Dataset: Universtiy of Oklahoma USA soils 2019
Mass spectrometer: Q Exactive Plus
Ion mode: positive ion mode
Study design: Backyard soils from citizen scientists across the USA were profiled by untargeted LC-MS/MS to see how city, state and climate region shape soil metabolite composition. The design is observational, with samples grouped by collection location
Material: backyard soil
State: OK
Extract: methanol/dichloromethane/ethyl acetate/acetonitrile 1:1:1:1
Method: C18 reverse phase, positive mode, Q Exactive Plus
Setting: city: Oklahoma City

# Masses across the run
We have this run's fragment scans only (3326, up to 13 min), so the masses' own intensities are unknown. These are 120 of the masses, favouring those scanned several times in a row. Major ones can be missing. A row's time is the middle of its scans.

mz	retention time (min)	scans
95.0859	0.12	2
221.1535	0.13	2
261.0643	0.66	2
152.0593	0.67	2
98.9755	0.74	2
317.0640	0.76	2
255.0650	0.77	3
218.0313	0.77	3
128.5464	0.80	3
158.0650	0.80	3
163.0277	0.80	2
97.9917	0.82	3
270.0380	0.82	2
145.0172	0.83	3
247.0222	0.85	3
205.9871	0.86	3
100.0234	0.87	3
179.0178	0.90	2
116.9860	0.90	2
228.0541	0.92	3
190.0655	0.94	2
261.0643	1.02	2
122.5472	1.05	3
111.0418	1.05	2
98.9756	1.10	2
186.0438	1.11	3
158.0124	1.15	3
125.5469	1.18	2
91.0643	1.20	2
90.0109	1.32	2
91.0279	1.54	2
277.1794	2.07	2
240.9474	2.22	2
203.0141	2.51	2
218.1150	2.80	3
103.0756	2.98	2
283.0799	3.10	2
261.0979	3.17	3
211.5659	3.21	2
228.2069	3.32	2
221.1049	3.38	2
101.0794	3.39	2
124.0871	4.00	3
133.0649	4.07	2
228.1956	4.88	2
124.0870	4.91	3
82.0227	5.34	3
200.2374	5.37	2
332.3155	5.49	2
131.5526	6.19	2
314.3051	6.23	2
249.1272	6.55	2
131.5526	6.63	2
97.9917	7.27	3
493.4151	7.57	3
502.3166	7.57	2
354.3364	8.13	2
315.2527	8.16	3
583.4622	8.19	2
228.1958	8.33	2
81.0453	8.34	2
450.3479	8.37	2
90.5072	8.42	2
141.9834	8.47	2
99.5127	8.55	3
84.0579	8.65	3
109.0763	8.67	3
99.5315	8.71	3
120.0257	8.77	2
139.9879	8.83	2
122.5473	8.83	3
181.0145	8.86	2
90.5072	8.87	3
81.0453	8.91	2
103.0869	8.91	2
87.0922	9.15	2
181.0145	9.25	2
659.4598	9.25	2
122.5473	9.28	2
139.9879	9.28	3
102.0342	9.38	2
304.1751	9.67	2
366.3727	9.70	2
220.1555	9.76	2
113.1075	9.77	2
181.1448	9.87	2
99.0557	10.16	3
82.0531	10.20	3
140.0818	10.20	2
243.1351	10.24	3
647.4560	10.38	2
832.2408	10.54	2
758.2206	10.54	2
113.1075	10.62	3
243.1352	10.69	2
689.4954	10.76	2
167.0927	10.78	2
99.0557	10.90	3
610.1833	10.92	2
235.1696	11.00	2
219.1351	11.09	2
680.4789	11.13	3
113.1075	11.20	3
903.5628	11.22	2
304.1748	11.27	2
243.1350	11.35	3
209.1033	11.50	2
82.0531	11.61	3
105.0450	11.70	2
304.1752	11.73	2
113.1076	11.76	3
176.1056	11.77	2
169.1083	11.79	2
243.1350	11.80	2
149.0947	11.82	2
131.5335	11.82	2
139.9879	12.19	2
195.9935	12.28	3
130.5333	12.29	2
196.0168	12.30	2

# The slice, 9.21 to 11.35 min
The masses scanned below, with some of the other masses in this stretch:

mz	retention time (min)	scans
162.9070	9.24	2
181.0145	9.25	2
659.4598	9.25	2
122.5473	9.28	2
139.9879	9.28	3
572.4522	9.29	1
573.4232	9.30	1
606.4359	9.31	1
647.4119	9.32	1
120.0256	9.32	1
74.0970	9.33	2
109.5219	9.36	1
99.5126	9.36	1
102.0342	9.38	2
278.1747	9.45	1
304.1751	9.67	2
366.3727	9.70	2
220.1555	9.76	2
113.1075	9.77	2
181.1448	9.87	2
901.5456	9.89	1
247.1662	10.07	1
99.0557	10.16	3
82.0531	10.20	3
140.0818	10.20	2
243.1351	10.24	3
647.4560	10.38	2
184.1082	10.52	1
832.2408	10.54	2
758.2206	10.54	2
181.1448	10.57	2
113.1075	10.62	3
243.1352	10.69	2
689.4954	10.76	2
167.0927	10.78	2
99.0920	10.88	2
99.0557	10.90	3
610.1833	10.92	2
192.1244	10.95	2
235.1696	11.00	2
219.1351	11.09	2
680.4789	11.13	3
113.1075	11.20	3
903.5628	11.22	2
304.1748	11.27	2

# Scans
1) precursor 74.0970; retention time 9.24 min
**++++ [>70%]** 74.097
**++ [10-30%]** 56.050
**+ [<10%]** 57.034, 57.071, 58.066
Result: Tentative composition C4H12N+.

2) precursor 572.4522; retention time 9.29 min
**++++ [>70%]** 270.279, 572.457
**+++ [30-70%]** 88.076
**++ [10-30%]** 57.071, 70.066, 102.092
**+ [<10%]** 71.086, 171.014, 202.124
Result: Formula candidates: C32H62NO7+ 0.85. Assuming C32H62NO7+: assigned ions: 270.279 C17H36NO+, 102.092 C5H12NO+, 88.076 C4H10NO+, 71.086 C5H11+, 70.066 C4H8N+, 57.071 C4H9+. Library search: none.

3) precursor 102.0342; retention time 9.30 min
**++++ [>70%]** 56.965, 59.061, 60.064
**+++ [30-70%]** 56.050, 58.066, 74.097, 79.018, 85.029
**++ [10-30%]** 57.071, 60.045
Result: No formula scored well. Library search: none.

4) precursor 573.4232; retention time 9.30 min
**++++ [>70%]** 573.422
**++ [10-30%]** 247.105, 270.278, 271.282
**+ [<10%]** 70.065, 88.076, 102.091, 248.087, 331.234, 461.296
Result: Tentative composition C32H58N2NaO5+. This ion alone may not settle the call. Confidence 0.73.
Assigned peaks: 573.422 precursor | 331.234 C18H32N2NaO2+ | 270.278 C17H36NO+ | 247.105 C11H16N2NaO3+ | 102.091 C5H12NO+ | 88.076 C4H10NO+ | 70.065 C4H8N+

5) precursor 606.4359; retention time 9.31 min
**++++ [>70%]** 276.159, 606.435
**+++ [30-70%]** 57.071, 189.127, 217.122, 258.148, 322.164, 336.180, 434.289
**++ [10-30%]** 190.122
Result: Formula candidates: C35H60NO7+ 0.74. Assuming C35H60NO7+: fragments: 434.289 C25H40NO5+, 336.180 C18H26NO5+, 276.159 C16H22NO3+, 258.148 C16H20NO2+, 217.122 C14H17O2+, 190.122 C12H16NO+, 189.127 C13H17O+, 57.071 C4H9+. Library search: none.

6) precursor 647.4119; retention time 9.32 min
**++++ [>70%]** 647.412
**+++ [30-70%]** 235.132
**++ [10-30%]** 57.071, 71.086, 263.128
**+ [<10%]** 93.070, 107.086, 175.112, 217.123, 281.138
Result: Tentative composition C35H60NaO9+. A better scan would help confirm this. Confidence 0.72.
Assigned peaks: 647.412 precursor | 281.138 C15H21O5+ | 263.128 C15H19O4+ | 235.132 C14H19O3+ | 217.123 C14H17O2+ | 175.112 C12H15O+ | 107.086 C8H11+ | 93.070 C7H9+ | 71.086 C5H11+ | 57.071 C4H9+

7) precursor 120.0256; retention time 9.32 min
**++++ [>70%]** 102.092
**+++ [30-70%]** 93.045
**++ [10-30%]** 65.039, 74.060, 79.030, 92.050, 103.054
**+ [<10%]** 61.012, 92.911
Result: No formula scored well. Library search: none.

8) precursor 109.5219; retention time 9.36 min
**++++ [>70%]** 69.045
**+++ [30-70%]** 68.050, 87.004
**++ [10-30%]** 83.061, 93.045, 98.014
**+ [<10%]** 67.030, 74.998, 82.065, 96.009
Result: No formula scored well. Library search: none.

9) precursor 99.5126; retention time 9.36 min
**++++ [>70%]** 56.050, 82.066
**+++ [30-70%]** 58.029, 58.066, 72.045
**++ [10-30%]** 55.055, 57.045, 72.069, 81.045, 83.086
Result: No formula scored well. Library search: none.

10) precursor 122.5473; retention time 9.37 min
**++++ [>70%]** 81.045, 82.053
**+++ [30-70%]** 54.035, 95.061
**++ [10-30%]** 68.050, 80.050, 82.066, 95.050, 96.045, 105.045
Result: No formula scored well. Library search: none.

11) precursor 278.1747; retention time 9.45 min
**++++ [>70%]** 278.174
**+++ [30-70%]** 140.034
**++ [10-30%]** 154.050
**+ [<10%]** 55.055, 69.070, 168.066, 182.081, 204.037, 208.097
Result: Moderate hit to 2-hydroxy-6,6a,8,10-tetramethyl-6,7,8,9,10,10a-hexahydroisochromeno[4,3-c]pyridin-1-one, CC1CC(C)C2c3c(ccn(O)c3=O)OC(C)C2(C)C1; C16H23NO3 as [M+H]+. The formula is firmer than the structure. Belongs to Organoheterocyclic compounds > Benzopyrans.
Assigned peaks: 278.174 precursor | 208.097 C11H14NO3+ loss of C5H10 | 182.081 C9H12NO3+ loss of C7H12 | 168.066 C8H10NO3+ loss of C8H14 | 154.050 C7H8NO3+ loss of C9H16 | 140.034 C6H6NO3+ loss of C10H18

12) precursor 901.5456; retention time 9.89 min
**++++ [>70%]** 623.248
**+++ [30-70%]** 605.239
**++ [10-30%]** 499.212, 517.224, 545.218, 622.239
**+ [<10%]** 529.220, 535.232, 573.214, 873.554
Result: Tentative composition C55H73N4O7+. Confidence 0.64.
Possible structures for C55H72N4O7 [M+H]+ (probability): C=Cc1c(C)c2cc3nc(c4c5[nH]c(cc6nc(cc1[nH]2)C(C=O)=C6CC)c(C)c5C(=O)C4(O)C(=O)OC)C(CCC(=O)OCC=C(C)CCCC(C)CCCC(C)CCCC(C)C)C3C 0.43 | something else 0.57
Assigned peaks: 873.554 C54H73N4O6+ loss of CO | 623.248 C35H35N4O7+ | 605.239 C35H33N4O6+ | 573.214 C34H29N4O5+ | 545.218 C33H29N4O4+ | 529.220 C32H33O7+

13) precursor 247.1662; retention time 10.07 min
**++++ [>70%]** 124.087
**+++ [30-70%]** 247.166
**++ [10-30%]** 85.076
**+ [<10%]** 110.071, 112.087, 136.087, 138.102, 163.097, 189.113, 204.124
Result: Tentative composition C12H19N6+. This spectrum alone may not be enough to confirm it. Confidence 0.73.
Assigned peaks: 247.166 precursor | 204.124 C10H14N5+ loss of C2H5N | 189.113 C10H13N4+ loss of C2H6N2 | 163.097 C8H11N4+ loss of C4H8N2 | 138.102 C7H12N3+ loss of C5H7N3 | 136.087 C7H10N3+ loss of C5H9N3 | 124.087 C6H10N3+ loss of C6H9N3 | 112.087 C5H10N3+ loss of C7H9N3 | 110.071 C5H8N3+ loss of C7H11N3 | 85.076 C4H9N2+ loss of C8H10N4

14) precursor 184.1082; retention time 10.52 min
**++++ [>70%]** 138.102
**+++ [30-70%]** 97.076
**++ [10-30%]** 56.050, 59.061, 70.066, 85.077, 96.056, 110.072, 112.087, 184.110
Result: C8H14N3O2+; most likely C8H13N3O2 as [M+H]+. No structure assigned. Confidence 0.80. Class: Carboxylic acids and derivatives.
Assigned peaks: 184.110 precursor | 138.102 C7H12N3+ loss of CH2O2 | 112.087 C5H10N3+ loss of C3H4O2 | 110.072 C5H8N3+ loss of C3H6O2 | 97.076 C5H9N2+ loss of C3H5NO2 | 96.056 C4H6N3+ loss of C4H8O2 | 85.077 C4H9N2+ loss of C4H5NO2 | 70.066 C4H8N+ loss of C4H6N2O2 | 59.061 C2H7N2+ loss of C6H7NO2 | 56.050 C3H6N+ loss of C5H8N2O2

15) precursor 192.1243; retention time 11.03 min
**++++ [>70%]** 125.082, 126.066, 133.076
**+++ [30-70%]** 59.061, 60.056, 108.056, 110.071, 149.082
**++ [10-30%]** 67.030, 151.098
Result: C9H14N5+; most likely C9H13N5 as [M+H]+. No structure assigned. Confidence 0.80.
Assigned peaks: 151.098 C7H11N4+ loss of C2H3N | 149.082 C7H9N4+ loss of C2H5N | 133.076 C8H9N2+ loss of CH5N3 | 125.082 C5H9N4+ loss of C4H5N | 110.071 C5H8N3+ loss of C4H6N2 | 108.056 C5H6N3+ loss of C4H8N2 | 67.030 C3H3N2+ loss of C6H11N3 | 59.061 C2H7N2+ loss of C7H7N3

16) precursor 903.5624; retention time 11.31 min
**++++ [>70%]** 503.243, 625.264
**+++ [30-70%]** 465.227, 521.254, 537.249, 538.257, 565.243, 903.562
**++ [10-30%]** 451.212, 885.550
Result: [M+H]+ of C55H74N4O7; a weak lead is C=Cc1c(C)c2cc3nc(c4c5nc(cc6[nH]c(cc1[nH]2)c(C)c6CC)C(C)=C5C(=O)OC4(O)C(=O)OC)C(CCC(=O)OCC=C(C)CCCC(C)CCCC(C)CCCC(C)C)C3C or something close to it. Confidence 0.58.
Assigned peaks: 903.562 precursor | 885.550 C55H73N4O6+ loss of H2O | 625.264 C35H37N4O7+ | 565.243 C33H33N4O5+ | 537.249 C32H33N4O4+

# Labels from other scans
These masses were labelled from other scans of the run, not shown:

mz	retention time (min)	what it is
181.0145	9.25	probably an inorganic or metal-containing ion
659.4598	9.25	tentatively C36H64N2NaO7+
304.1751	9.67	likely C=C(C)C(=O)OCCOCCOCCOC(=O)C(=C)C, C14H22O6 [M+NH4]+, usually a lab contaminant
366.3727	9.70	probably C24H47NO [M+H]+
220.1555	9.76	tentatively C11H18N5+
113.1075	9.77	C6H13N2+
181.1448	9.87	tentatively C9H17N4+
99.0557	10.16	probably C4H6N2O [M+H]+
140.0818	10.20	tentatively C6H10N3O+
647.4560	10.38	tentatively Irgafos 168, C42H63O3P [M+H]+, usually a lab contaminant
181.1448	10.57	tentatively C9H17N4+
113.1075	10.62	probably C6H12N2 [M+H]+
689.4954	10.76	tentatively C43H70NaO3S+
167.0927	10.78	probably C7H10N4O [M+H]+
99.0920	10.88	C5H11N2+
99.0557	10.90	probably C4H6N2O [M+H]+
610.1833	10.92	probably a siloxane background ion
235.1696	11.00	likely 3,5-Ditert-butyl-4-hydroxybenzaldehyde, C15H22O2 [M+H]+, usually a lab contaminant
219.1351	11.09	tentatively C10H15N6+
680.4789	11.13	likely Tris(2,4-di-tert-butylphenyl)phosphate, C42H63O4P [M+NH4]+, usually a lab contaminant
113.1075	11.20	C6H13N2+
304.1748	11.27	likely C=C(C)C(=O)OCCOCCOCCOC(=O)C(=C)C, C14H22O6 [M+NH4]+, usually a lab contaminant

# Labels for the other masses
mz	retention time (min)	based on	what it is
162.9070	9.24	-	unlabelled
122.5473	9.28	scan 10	unlabelled
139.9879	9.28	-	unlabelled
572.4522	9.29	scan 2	unlabelled
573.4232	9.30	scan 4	tentatively C32H58N2NaO5+
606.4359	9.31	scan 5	unlabelled
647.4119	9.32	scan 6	tentatively C35H60NaO9+
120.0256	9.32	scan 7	unlabelled
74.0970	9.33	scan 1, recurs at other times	tentatively C4H12N+ (perhaps background, or a peak's tail)
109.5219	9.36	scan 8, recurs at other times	unlabelled (perhaps background, or a peak's tail)
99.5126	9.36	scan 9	unlabelled
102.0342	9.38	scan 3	unlabelled
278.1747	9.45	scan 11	tentatively 2-hydroxy-6,6a,8,10-tetramethyl-6,7,8,9,10,10a-hexahydroisochromeno[4,3-c]pyridin-1-one or an isomer, C16H23NO3 [M+H]+
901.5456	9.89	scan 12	tentatively C55H73N4O7+
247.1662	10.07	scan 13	tentatively C12H19N6+
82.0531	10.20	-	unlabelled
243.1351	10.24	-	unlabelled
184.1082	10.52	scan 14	probably C8H13N3O2 [M+H]+
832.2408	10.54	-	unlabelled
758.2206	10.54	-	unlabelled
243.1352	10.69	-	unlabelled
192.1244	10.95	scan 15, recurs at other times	probably C9H13N5 [M+H]+ (perhaps background, or a peak's tail)
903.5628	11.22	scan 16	tentatively C=Cc1c(C)c2cc3nc(c4c5nc(cc6[nH]c(cc1[nH]2)c(C)c6CC)C(C)=C5C(=O)OC4(O)C(=O)OC)C(CCC(=O)OCC=C(C)CCCC(C)CCCC(C)CCCC(C)C)C3C or an isomer, C55H74N4O7 [M+H]+